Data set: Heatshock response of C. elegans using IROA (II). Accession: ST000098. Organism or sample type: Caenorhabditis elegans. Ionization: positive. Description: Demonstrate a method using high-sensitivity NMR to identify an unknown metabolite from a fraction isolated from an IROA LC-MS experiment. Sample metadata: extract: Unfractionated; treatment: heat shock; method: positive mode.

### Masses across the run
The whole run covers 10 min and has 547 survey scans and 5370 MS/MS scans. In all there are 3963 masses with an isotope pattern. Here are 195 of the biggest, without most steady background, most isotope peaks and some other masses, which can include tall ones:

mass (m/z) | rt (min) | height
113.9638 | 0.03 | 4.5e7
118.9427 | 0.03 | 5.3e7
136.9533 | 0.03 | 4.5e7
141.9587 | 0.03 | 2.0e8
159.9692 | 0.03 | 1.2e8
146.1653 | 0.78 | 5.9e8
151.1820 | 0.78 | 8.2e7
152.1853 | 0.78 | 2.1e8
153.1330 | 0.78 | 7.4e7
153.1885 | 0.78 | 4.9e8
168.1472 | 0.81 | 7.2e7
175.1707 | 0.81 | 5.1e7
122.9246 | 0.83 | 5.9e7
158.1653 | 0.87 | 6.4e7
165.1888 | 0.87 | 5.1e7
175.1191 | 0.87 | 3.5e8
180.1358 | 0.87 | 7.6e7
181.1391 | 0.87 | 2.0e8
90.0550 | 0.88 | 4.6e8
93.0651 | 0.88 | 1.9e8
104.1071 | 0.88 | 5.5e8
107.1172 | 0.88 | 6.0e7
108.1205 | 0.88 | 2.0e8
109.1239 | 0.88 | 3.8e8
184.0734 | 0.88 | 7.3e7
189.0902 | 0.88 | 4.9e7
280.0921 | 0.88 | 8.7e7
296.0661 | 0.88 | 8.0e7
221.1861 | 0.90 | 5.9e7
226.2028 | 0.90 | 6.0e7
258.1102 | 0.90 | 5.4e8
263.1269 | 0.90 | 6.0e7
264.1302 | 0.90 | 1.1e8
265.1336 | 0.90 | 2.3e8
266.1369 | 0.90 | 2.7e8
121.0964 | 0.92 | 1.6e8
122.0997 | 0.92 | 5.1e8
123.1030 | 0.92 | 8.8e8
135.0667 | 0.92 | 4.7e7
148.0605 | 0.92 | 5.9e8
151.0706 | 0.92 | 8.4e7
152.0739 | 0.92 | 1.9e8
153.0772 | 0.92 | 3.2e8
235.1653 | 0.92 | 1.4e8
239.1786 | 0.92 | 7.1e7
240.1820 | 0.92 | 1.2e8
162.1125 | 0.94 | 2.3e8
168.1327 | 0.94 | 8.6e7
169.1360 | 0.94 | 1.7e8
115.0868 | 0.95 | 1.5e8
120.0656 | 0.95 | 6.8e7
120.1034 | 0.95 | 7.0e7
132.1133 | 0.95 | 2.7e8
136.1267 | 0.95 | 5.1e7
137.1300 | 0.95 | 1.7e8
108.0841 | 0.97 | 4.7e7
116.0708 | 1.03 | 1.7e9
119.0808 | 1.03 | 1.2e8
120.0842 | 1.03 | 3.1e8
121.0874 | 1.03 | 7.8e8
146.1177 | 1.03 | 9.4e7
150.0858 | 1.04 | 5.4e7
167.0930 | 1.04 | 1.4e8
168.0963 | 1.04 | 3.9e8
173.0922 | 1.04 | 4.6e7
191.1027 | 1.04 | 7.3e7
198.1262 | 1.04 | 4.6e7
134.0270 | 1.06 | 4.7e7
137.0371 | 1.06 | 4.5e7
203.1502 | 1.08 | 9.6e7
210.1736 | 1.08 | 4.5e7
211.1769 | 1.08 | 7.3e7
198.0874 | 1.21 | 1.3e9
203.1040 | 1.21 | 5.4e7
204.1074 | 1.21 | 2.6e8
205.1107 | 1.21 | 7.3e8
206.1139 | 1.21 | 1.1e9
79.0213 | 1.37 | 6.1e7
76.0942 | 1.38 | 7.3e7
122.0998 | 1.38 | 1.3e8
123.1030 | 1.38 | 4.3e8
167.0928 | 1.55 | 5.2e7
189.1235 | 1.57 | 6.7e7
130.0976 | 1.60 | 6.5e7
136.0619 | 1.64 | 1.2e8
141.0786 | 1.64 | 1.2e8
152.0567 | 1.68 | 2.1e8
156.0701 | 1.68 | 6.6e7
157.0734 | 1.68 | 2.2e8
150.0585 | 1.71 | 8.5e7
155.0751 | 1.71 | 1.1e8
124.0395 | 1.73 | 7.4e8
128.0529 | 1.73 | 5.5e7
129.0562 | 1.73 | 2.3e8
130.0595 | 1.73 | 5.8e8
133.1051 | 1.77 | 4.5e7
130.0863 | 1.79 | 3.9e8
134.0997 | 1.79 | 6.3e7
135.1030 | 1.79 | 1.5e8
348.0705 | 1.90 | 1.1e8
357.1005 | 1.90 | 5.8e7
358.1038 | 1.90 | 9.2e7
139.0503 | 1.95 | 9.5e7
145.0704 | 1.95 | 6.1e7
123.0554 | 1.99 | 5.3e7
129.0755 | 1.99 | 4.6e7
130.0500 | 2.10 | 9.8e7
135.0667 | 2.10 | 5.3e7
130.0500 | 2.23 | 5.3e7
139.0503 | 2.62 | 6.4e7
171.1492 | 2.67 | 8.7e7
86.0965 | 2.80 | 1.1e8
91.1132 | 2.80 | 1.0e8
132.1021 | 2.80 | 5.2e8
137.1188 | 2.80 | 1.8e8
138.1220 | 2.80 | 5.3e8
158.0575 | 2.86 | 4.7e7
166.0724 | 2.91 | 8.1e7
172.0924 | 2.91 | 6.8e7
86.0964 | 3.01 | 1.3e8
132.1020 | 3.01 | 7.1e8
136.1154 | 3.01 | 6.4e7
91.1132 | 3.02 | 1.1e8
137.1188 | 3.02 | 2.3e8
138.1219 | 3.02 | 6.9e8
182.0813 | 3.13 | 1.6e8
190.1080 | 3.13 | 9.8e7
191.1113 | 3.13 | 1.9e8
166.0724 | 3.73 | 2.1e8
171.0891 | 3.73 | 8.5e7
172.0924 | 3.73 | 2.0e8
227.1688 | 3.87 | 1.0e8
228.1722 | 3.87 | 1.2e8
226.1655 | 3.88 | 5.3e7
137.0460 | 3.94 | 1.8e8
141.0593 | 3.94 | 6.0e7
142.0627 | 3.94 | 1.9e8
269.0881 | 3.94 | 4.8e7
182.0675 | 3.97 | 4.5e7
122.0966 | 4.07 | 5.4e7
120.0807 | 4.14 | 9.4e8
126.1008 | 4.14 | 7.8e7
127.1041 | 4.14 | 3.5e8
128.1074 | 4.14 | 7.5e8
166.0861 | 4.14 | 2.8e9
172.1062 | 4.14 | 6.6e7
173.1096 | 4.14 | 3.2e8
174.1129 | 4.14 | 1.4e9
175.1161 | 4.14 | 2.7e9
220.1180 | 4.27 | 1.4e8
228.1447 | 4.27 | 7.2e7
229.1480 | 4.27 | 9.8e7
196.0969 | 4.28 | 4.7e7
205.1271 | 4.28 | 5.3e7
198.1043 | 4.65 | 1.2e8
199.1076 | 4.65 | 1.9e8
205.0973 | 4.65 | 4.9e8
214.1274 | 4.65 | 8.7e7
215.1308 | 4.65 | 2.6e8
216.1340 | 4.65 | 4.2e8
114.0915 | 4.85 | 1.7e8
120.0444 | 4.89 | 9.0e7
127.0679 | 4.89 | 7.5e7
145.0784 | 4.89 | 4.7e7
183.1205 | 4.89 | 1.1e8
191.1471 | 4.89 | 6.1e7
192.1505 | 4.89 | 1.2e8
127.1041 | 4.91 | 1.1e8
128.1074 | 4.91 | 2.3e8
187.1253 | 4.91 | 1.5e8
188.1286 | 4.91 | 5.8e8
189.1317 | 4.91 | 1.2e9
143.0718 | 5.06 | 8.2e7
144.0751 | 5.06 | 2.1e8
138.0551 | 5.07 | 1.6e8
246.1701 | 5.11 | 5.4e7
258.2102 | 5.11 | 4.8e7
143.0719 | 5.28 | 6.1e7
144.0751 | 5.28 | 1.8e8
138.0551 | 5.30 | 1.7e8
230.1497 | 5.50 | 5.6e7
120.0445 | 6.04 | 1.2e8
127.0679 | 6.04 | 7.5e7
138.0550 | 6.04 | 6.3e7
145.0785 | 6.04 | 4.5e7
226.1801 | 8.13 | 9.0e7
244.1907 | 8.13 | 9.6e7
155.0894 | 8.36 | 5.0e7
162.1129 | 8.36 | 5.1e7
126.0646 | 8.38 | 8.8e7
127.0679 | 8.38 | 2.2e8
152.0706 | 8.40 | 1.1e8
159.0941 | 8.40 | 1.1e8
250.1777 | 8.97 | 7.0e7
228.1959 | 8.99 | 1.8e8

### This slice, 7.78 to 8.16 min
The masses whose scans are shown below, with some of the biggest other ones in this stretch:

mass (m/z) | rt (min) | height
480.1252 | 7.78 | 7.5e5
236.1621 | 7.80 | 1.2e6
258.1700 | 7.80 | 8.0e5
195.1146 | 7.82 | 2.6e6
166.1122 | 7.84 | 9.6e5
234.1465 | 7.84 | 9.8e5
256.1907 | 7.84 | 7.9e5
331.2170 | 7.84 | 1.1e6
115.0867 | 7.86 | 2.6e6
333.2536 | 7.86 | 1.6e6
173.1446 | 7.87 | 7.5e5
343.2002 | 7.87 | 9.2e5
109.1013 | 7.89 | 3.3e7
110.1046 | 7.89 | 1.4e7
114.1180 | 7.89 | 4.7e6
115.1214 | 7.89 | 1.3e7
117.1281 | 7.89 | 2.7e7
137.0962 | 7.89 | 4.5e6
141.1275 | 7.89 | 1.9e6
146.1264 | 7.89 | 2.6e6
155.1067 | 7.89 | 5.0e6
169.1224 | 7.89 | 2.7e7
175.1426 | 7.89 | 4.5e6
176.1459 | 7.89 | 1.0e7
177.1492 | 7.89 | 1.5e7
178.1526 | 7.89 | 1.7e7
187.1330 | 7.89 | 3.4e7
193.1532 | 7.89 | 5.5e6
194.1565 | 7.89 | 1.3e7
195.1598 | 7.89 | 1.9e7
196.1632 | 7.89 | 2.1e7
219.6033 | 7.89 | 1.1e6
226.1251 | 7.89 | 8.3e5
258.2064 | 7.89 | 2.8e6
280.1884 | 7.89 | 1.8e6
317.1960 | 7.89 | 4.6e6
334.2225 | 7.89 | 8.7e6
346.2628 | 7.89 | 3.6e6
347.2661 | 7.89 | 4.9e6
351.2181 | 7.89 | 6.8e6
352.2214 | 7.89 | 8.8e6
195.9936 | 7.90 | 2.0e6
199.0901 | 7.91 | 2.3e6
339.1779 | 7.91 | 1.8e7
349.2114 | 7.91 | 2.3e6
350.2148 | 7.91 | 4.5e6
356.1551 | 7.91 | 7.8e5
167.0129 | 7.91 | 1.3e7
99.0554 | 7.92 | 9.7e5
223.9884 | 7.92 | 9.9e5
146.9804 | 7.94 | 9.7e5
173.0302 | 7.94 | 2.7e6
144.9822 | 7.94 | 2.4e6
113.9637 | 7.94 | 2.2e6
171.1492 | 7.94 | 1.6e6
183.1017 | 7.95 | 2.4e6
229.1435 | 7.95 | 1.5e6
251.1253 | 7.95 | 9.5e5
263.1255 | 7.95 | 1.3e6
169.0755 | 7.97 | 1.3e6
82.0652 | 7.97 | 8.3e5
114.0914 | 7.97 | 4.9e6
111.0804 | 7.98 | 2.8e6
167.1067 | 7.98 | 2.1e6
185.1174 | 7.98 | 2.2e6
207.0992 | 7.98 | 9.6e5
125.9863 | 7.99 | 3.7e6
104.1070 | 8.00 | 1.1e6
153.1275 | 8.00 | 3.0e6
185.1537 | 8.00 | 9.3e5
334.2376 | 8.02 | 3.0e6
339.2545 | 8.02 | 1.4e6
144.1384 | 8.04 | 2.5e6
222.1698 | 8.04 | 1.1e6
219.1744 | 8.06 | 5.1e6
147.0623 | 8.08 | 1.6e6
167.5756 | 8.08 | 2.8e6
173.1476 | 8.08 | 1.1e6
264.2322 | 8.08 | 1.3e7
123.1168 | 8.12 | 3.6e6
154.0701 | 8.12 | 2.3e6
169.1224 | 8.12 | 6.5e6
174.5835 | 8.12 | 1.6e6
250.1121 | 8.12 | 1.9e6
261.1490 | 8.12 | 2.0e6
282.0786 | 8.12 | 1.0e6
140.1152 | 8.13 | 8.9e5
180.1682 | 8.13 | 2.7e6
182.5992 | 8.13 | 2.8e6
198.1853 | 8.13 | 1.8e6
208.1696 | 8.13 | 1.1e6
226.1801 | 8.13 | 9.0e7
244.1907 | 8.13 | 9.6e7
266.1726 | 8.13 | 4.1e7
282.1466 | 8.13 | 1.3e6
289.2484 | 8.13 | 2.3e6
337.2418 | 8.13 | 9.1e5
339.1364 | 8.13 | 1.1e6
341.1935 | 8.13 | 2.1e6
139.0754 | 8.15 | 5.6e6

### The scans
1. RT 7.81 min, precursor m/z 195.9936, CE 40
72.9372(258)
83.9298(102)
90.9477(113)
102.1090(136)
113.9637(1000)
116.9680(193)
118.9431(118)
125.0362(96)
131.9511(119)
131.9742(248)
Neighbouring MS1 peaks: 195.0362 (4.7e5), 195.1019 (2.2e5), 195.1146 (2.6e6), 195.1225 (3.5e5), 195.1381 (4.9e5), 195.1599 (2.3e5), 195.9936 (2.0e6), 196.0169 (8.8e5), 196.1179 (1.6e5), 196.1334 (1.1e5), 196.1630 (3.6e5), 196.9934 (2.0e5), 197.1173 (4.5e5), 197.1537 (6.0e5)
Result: Reads as inorganic or metal-containing ion.

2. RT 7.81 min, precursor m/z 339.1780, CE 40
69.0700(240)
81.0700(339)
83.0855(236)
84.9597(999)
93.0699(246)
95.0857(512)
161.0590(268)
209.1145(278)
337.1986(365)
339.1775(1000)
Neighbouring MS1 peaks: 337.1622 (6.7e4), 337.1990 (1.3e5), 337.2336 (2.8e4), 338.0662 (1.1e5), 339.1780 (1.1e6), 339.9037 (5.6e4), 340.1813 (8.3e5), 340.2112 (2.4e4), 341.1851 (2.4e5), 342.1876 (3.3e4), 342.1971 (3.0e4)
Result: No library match. Formula: undetermined. Low-mass fragments fit 95.0857 C7H11+, 93.0699 C7H9+, 83.0855 C6H11+, 81.0700 C6H9+, 69.0700 C5H9+.

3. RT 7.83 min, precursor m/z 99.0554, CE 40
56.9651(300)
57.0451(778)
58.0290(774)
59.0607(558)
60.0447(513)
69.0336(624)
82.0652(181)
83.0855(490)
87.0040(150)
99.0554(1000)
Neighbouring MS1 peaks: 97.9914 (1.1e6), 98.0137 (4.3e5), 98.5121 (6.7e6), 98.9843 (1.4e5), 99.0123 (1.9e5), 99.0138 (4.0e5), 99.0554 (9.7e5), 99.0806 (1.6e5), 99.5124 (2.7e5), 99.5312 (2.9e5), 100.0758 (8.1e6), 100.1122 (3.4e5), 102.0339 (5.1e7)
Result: Ion formula C4H7N2O+; adduct and structure open.
Annotated peaks: 99.0554 precursor; 60.0447 C2H6NO+ (C2HN lost); 58.0290 C2H4NO+ (C2H3N lost); 57.0451 C2H5N2+ (C2H2O lost)

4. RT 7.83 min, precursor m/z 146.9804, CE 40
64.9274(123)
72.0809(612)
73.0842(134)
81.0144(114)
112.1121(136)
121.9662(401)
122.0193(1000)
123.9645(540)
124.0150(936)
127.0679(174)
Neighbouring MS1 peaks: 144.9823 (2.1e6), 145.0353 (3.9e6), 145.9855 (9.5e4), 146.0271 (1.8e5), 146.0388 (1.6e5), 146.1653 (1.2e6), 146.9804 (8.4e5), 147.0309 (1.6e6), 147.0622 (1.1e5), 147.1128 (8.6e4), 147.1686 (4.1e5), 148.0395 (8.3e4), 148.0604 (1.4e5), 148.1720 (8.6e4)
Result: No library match. Formula: undetermined. The spectrum may be mixed.

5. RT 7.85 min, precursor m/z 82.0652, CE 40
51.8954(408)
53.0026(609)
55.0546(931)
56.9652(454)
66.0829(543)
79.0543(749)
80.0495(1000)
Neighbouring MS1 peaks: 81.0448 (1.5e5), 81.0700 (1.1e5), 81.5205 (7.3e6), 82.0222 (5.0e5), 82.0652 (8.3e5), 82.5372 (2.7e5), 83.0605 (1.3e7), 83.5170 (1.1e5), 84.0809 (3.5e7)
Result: Ion formula C5H8N+; adduct and structure open. The spectrum may be mixed.

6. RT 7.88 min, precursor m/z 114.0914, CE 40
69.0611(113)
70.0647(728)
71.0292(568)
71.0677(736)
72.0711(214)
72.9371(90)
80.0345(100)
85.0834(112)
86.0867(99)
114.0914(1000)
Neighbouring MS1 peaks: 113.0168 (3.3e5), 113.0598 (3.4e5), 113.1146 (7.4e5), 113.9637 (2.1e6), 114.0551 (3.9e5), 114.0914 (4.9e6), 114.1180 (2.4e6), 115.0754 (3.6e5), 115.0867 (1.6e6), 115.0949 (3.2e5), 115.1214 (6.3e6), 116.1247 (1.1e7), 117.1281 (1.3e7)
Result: Ion formula C6H12NO+; adduct and structure open. The spectrum may be mixed.

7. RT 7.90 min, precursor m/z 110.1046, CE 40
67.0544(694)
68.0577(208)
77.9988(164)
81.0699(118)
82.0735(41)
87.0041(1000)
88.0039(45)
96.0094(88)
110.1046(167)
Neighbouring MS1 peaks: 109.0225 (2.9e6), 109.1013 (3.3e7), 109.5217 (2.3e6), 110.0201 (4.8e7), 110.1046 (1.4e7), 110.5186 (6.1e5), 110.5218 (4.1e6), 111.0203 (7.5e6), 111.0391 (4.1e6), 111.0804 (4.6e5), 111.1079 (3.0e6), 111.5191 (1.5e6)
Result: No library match. Formula: undetermined. The spectrum may be mixed.

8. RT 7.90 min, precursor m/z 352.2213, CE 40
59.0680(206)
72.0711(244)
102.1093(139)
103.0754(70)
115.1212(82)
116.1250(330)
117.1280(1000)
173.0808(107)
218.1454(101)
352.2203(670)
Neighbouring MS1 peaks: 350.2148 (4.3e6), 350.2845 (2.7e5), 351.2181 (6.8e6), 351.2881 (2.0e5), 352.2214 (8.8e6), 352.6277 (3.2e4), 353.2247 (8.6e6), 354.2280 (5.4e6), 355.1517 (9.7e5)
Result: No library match. Formula: undetermined. Low-mass fragments fit 173.0808 C8H13O4+, 103.0754 C5H11O2+.

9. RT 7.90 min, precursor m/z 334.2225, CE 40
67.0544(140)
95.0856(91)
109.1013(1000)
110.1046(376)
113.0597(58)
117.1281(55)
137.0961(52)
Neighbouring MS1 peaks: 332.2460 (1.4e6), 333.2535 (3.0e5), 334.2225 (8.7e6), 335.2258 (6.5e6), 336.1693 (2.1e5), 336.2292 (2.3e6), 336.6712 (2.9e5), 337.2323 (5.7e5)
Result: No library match. Formula: undetermined. Low-mass fragments fit 113.0597 C6H9O2+, 109.1013 C8H13+, 95.0856 C7H11+, 67.0544 C5H7+.

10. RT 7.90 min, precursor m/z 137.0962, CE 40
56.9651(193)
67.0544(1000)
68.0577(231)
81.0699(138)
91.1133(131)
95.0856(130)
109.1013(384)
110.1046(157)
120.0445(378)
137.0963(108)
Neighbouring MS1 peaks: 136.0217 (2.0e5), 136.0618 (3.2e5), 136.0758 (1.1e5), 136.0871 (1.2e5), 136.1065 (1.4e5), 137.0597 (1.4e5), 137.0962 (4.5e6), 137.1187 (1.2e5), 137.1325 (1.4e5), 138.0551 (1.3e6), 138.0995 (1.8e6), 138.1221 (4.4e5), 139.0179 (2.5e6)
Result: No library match. Formula: undetermined. Mass differences fit CO to 109.1013, C2H2O to 95.0856. Low-mass fragments fit 109.1013 C8H13+, 95.0856 C7H11+, 81.0699 C6H9+, 67.0544 C5H7+.

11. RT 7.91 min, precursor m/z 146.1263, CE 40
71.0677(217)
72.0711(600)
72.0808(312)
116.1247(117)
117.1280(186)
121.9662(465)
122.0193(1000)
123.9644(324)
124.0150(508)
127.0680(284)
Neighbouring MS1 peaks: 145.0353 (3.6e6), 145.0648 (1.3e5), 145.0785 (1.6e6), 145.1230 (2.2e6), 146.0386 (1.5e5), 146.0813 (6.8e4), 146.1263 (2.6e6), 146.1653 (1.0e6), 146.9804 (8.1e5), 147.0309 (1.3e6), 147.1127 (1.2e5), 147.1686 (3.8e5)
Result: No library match. Formula: undetermined.

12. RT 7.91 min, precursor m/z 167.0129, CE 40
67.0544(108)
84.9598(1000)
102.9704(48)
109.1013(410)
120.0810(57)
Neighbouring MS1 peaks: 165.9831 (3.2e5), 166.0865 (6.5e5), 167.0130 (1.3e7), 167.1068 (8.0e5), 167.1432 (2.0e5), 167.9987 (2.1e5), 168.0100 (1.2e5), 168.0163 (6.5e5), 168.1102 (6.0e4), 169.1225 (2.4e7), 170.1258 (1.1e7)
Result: Probably not a sample metabolite as such: calcium adduct ion, CaC5H7N2O2+. A better scan would help confirm this.

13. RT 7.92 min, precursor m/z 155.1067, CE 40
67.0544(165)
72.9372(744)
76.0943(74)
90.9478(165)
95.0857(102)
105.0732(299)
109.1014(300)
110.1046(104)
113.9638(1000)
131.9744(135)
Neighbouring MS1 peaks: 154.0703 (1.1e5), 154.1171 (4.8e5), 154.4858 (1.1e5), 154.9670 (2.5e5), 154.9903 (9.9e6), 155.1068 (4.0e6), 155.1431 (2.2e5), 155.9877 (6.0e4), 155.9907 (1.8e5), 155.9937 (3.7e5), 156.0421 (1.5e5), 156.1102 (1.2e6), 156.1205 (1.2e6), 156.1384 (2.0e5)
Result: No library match. Formula: undetermined. Low-mass fragments fit 109.1014 C8H13+, 95.0857 C7H11+, 67.0544 C5H7+. The spectrum may be mixed.

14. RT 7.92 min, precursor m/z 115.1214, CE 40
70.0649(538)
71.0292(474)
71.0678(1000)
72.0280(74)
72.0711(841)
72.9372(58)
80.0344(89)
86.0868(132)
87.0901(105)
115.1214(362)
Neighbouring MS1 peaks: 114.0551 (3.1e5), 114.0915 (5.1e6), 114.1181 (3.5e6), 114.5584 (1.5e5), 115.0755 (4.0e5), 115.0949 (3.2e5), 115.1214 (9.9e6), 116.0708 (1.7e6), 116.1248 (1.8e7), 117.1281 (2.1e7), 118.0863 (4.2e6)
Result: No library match. Formula: undetermined. Mass differences fit C2H4 to 87.0901. Low-mass fragments fit 70.0649 C4H8N+.

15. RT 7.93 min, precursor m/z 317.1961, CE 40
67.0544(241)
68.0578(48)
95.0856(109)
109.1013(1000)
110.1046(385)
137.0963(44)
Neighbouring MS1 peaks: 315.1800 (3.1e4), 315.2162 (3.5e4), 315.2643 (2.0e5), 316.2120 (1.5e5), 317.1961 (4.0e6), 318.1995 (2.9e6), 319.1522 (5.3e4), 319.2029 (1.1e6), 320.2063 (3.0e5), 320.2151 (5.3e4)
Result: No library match. Formula: undetermined. Low-mass fragments fit 109.1013 C8H13+, 95.0856 C7H11+, 67.0544 C5H7+.

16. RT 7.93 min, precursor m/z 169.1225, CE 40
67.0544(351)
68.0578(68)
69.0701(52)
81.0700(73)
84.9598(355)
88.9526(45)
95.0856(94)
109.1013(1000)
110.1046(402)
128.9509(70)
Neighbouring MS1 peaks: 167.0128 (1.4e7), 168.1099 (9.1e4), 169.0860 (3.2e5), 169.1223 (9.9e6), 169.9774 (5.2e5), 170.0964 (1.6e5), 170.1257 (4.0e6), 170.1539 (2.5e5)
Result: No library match. Formula: undetermined. Mass differences fit C2H4O2 to 109.1013. Low-mass fragments fit 109.1013 C8H13+, 95.0856 C7H11+, 81.0700 C6H9+, 69.0701 C5H9+, 67.0544 C5H7+.

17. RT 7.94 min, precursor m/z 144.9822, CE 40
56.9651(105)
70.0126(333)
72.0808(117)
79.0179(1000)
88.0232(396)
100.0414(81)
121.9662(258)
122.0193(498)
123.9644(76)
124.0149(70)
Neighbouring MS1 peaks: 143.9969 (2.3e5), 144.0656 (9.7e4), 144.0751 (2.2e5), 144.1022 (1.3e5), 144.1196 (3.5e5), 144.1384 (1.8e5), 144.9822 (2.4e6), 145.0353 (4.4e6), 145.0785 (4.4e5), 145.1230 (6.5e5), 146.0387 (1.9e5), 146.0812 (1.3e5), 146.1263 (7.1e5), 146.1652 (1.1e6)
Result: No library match. Formula: undetermined. The spectrum may be mixed.

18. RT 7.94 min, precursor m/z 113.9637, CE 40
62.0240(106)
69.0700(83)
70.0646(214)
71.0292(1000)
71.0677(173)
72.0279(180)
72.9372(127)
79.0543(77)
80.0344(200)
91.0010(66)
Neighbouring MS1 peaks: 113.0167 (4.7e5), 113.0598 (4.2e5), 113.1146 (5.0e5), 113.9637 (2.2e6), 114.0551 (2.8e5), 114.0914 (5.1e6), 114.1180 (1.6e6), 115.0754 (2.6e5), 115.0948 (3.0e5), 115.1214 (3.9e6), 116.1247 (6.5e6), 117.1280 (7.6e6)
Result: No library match. Formula: undetermined. The spectrum may be mixed.

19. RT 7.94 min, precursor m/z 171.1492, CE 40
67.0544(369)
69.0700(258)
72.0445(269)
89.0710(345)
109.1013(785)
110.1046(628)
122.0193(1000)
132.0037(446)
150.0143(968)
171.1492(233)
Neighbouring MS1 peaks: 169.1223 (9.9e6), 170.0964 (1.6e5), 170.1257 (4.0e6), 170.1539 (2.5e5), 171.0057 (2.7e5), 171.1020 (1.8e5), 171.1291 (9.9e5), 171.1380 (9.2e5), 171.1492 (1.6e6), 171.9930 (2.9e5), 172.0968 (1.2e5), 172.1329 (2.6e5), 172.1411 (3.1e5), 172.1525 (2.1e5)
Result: C9H19N2O+; most likely C9H18N2O as [M+H]+. No structure assigned. Some main peaks are unassigned, so the spectrum may be mixed. The spectrum may be mixed.

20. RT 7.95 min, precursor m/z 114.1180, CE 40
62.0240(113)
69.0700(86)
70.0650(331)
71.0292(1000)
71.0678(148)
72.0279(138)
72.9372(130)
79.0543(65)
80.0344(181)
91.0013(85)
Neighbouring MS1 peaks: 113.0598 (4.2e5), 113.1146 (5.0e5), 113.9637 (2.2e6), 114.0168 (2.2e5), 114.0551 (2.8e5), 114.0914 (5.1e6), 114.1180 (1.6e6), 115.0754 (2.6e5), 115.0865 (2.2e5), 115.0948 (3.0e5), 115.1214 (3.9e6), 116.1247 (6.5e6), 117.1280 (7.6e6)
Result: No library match. Formula: undetermined. The spectrum may be mixed.

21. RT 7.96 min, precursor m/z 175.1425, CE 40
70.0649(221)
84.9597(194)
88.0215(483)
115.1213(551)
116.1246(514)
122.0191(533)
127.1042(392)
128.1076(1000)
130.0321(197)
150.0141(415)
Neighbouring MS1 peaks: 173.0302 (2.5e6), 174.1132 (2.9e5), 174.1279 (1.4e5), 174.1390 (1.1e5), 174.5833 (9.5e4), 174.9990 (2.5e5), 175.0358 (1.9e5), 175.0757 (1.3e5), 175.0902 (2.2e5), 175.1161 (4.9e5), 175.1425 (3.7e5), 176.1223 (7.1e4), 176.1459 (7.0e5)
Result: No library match. Formula: undetermined. Mass differences fit C2H4O2 to 115.1213. Low-mass fragments fit 70.0649 C4H8N+. The spectrum may be mixed.

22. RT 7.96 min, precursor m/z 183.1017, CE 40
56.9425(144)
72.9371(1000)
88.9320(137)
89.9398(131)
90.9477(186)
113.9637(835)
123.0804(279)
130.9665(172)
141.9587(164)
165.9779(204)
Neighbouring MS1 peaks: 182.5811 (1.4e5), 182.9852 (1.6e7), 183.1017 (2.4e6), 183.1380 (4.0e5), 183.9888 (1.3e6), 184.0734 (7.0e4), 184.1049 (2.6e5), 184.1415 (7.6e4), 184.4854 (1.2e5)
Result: Tentative composition C10H15O3+. The call may need more than this one scan. Some main peaks are unassigned, so the spectrum may be mixed. The spectrum may be mixed.

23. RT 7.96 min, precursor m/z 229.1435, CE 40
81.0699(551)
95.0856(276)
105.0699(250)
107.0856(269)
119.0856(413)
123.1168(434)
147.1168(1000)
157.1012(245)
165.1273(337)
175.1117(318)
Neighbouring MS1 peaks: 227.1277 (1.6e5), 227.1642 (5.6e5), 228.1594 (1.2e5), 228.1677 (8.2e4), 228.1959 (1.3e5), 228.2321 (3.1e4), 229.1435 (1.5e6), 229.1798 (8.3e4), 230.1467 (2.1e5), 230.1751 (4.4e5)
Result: Tentative: FA 12:2;O2 (C12H20O4, [M+H]+). Class: fatty acid.
Annotated peaks: 175.1117 C12H15O+ (3 H2O lost); 165.1273 C11H17O+ (CH2O2 + H2O lost); 157.1012 C12H13+; 147.1168 C11H15+; 123.1168 C9H15+; 119.0856 C9H11+; 107.0856 C8H11+; 105.0699 C8H9+; 95.0856 C7H11+; 81.0699 C6H9+

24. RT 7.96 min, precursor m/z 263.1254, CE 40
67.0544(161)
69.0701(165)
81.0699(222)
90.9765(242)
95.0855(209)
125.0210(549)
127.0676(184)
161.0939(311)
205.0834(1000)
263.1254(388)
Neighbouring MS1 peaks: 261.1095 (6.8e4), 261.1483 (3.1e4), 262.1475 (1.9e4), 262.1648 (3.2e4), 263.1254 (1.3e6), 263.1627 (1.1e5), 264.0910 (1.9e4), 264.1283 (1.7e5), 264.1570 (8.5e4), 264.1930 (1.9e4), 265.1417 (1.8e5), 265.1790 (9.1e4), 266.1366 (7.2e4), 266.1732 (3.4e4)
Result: Tentative composition C13H20NaO4+.
Annotated peaks: 263.1254 precursor; 205.0834 C10H14NaO3+ (C3H6O lost); 161.0939 C9H14NaO+; 125.0210 C4H6NaO3+; 95.0855 C7H11+; 81.0699 C6H9+; 69.0701 C5H9+; 67.0544 C5H7+

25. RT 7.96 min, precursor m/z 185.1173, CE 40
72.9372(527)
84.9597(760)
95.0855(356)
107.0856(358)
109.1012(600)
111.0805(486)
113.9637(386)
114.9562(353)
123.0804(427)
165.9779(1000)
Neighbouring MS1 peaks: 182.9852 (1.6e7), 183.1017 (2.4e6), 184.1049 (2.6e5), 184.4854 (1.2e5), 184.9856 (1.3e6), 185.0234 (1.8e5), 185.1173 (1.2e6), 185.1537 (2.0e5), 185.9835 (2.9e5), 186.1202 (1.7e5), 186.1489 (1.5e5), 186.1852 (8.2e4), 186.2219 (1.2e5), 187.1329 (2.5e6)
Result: Tentative composition C10H17O3+. Some main peaks are unassigned, so the spectrum may be mixed. The spectrum may be mixed.

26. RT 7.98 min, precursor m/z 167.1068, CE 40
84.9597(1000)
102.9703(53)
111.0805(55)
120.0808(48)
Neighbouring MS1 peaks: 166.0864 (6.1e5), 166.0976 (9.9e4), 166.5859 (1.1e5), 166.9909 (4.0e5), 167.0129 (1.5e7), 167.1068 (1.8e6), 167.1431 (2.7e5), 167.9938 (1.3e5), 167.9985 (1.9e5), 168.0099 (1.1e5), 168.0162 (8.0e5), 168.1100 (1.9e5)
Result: Tentative composition C10H15O2+. This ion alone may not settle the call. Some main peaks are unassigned, so the spectrum may be mixed. The spectrum may be mixed.

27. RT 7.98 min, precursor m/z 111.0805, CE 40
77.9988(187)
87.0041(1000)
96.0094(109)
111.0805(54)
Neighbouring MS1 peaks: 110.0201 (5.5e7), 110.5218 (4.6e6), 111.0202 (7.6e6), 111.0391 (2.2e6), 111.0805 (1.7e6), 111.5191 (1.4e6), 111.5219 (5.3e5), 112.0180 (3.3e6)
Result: Tentative composition C7H11O+. May be an in-source fragment. Some main peaks are unassigned, so the spectrum may be mixed. The spectrum may be mixed.

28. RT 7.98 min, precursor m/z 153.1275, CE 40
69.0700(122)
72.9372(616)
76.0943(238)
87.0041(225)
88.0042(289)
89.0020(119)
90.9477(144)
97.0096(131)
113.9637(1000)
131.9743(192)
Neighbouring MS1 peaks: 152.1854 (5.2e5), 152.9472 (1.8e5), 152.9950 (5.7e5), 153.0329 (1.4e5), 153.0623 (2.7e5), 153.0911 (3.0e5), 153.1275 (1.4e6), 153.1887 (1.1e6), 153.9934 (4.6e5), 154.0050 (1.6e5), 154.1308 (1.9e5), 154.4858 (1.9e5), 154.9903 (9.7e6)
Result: Tentative composition C10H17O+. Some main peaks are unassigned, so the spectrum may be mixed. The spectrum may be mixed.

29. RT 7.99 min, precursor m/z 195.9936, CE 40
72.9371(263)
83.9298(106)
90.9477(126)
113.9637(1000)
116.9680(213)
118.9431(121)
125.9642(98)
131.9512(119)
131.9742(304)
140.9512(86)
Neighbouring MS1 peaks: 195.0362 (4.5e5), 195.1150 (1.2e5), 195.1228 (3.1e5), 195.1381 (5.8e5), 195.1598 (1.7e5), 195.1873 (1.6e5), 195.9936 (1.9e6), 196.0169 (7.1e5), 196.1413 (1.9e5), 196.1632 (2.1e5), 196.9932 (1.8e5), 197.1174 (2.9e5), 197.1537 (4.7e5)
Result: Reads as inorganic or metal-containing ion.

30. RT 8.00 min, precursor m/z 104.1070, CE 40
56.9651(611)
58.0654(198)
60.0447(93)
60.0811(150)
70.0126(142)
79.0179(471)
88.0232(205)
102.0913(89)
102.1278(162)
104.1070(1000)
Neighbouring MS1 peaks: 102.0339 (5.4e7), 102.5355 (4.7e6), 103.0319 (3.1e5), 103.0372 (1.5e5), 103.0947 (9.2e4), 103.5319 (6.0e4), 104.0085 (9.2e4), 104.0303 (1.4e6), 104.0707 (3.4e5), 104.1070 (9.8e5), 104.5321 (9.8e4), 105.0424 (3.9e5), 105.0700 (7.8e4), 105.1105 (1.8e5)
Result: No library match. Formula: undetermined. Mass differences fit C2H6O to 58.0654. Low-mass fragments fit 102.0913 C5H12NO+, 60.0811 C3H10N+, 60.0447 C2H6NO+, 58.0654 C3H8N+. The spectrum may be mixed.

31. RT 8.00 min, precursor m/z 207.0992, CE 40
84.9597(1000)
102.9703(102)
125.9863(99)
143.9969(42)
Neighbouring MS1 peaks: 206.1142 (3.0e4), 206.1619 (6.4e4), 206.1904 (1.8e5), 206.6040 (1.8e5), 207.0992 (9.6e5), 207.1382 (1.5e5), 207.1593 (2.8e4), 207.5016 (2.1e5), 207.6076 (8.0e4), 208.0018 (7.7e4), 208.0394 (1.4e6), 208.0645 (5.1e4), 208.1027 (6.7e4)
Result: Tentative composition C10H16NaO3+. This ion alone may not settle the call. Some main peaks are unassigned, so the spectrum may be mixed.

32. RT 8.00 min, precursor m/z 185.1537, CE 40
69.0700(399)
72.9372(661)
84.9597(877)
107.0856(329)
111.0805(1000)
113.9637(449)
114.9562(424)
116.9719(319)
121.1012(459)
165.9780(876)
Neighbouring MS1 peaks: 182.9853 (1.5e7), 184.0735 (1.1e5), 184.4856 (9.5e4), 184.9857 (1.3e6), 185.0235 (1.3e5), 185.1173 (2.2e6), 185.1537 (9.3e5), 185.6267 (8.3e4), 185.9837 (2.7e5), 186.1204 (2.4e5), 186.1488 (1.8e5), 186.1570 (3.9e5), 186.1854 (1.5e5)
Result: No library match. Formula: undetermined. Low-mass fragments fit 111.0805 C7H11O+, 69.0700 C5H9+. The spectrum may be mixed.

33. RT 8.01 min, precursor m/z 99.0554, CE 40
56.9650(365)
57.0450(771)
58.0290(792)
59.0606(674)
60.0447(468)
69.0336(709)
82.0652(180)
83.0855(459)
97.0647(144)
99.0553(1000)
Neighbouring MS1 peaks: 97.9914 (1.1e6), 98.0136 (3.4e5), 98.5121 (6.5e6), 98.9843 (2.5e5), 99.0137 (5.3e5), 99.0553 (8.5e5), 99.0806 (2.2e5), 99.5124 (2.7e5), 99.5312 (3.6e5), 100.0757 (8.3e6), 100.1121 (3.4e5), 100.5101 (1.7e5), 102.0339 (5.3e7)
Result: Ion formula C4H7N2O+; adduct and structure open.
Annotated peaks: 99.0553 precursor; 60.0447 C2H6NO+ (C2HN lost); 58.0290 C2H4NO+ (C2H3N lost); 57.0450 C2H5N2+ (C2H2O lost)

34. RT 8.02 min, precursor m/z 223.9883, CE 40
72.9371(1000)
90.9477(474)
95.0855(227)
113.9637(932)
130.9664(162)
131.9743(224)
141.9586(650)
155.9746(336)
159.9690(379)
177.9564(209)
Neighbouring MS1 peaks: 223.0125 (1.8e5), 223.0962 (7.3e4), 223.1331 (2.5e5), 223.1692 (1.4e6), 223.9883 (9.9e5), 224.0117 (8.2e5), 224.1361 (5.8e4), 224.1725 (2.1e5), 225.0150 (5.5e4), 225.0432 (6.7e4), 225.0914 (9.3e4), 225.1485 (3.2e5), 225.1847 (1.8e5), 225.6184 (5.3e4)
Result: Reads as inorganic or metal-containing ion. The spectrum may be mixed.

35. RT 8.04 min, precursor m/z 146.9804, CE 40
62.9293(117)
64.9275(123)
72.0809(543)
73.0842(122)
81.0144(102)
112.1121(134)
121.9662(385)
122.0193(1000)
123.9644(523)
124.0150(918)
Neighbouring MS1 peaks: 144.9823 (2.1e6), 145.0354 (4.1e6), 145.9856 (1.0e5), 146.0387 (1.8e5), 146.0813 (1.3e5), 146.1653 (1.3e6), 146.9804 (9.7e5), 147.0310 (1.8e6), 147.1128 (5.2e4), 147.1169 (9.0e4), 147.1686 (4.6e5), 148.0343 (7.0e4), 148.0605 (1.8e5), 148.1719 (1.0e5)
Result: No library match. Formula: undetermined. The spectrum may be mixed.

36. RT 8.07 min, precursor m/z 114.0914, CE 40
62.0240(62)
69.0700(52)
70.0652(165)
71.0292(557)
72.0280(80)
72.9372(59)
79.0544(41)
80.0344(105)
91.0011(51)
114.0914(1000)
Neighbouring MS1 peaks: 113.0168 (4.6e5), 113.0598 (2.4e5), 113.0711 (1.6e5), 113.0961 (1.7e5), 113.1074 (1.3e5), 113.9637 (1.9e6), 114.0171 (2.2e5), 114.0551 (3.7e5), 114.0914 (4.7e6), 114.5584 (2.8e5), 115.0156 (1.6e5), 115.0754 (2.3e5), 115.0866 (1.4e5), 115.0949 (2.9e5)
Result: C6H12NO+; most likely C6H11NO as [M+H]+. No structure assigned.

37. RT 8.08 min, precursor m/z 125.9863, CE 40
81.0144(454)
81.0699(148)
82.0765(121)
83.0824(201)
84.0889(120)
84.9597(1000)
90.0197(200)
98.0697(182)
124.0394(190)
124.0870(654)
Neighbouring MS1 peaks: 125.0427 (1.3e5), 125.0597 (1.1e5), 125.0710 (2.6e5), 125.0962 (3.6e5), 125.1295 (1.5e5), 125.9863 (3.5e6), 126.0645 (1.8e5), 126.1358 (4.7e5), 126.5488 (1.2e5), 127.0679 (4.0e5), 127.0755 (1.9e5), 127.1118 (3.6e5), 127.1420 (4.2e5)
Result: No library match. Formula: undetermined.

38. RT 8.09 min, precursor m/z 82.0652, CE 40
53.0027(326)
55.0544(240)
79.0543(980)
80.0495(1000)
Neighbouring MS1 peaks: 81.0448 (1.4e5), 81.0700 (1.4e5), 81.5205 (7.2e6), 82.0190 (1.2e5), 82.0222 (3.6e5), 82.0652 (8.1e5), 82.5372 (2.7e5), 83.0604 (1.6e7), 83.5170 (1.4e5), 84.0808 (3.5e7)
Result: Ion formula C5H8N+; adduct and structure open. The spectrum may be mixed.

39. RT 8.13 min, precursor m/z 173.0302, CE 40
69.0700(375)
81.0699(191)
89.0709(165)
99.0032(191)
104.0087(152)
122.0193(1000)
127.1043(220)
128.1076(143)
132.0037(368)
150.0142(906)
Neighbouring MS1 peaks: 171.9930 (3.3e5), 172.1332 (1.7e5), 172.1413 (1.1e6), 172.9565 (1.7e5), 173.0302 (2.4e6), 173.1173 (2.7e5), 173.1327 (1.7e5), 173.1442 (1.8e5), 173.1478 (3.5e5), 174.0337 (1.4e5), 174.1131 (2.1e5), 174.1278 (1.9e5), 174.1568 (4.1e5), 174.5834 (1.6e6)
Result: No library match. Formula: undetermined.

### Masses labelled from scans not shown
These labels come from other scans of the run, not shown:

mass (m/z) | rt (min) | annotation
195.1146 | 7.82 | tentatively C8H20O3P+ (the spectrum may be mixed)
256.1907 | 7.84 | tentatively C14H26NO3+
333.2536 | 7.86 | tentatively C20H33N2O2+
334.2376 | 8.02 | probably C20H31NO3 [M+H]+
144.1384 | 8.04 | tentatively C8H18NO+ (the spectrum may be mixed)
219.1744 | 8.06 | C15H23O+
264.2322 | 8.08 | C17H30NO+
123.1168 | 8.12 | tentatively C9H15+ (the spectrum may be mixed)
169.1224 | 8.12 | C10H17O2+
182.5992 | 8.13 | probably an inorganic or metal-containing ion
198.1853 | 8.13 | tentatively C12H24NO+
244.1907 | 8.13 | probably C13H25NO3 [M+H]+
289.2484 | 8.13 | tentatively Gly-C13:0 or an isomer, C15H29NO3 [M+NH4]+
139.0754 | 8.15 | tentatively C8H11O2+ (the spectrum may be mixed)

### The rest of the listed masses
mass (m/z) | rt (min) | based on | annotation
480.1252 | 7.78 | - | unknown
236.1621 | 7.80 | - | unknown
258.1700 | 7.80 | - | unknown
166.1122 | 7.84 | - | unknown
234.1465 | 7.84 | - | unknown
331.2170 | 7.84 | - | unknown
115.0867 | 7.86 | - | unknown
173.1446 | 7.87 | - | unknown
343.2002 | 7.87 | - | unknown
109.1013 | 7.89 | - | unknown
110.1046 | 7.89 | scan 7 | unknown
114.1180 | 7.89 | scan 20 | unknown
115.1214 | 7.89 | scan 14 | unknown
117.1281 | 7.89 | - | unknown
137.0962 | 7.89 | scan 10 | unknown
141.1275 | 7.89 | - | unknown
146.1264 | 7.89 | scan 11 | unknown
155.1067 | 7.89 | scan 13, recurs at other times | unknown (perhaps background, or a peak's tail)
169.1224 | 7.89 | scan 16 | unknown
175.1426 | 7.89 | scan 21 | unknown
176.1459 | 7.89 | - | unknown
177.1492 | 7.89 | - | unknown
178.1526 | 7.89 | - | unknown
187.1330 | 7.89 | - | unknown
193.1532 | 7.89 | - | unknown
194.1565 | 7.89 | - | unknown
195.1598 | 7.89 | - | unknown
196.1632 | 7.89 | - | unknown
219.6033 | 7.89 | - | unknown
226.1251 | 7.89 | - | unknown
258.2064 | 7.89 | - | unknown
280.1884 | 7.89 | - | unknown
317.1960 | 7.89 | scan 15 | unknown
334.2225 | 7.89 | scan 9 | unknown
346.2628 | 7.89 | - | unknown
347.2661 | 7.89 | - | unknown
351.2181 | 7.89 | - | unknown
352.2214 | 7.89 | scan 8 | unknown
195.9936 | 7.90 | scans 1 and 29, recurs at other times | probably an inorganic or metal-containing ion (perhaps background, or a peak's tail)
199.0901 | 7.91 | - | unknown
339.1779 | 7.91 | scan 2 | unknown
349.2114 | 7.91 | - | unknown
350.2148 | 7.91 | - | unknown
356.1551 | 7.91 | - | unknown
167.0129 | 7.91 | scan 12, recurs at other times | probably a calcium adduct ion (perhaps background, or a peak's tail)
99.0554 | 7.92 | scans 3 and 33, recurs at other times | C4H7N2O+ (perhaps background, or a peak's tail)
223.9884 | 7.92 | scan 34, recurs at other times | probably an inorganic or metal-containing ion (perhaps background, or a peak's tail)
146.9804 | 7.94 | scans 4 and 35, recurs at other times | unknown (perhaps background, or a peak's tail)
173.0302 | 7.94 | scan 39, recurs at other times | unknown (perhaps background, or a peak's tail)
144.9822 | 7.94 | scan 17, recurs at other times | unknown (perhaps background, or a peak's tail)
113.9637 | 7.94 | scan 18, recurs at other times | unknown (perhaps background, or a peak's tail)
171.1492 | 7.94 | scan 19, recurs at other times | probably C9H18N2O [M+H]+ (the spectrum may be mixed) (perhaps background, or a peak's tail)
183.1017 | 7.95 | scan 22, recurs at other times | tentatively C10H15O3+ (the spectrum may be mixed) (perhaps background, or a peak's tail)
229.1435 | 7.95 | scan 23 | tentatively FA 12:2;O2 or an isomer, C12H20O4 [M+H]+
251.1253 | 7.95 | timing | probably [M+Na]+ of the molecule that gives 229.1435 (tentatively FA 12:2;O2 or an isomer)
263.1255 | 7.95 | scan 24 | tentatively C13H20NaO4+
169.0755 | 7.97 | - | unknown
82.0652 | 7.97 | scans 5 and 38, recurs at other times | probably C5H8N+ (the spectrum may be mixed) (perhaps background, or a peak's tail)
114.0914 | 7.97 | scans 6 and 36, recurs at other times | probably C6H11NO [M+H]+ (perhaps background, or a peak's tail)
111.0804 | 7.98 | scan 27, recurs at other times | tentatively C7H11O+ (the spectrum may be mixed) (perhaps background, or a peak's tail)
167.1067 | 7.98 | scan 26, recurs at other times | tentatively C10H15O2+ (the spectrum may be mixed) (perhaps background, or a peak's tail)
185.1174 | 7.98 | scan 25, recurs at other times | tentatively C10H17O3+ (the spectrum may be mixed) (perhaps background, or a peak's tail)
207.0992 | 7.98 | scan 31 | tentatively C10H16NaO3+ (the spectrum may be mixed)
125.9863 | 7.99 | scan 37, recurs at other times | unknown (perhaps background, or a peak's tail)
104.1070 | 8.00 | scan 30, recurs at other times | unknown (perhaps background, or a peak's tail)
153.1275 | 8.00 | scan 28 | tentatively C10H17O+ (the spectrum may be mixed)
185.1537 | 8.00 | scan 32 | unknown
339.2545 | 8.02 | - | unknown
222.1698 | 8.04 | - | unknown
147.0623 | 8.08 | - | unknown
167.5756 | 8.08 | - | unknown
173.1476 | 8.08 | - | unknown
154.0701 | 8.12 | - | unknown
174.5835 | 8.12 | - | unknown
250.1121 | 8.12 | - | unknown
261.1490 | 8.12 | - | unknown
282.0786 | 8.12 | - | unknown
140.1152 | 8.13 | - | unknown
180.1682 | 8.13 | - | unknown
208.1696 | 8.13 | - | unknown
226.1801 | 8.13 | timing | probably [M+H-H2O]+ of the molecule that gives 244.1907 (C13H25NO3)
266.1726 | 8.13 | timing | probably [M+Na]+ of the molecule that gives 244.1907 (C13H25NO3)
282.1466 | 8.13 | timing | probably [M+K]+ of the molecule that gives 244.1907 (C13H25NO3)
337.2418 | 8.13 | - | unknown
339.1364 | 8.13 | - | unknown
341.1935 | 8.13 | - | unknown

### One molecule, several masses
- At 7.95 min, 2 masses probably come from one molecule, tentatively FA 12:2;O2 or an isomer (C12H20O4): 229.1435 [M+H]+ and 251.1253 [M+Na]+.
- At 8.13 min, 4 masses probably come from one molecule, C13H25NO3: 244.1907 [M+H]+, 266.1726 [M+Na]+, 282.1466 [M+K]+ and 226.1801 [M+H-H2O]+.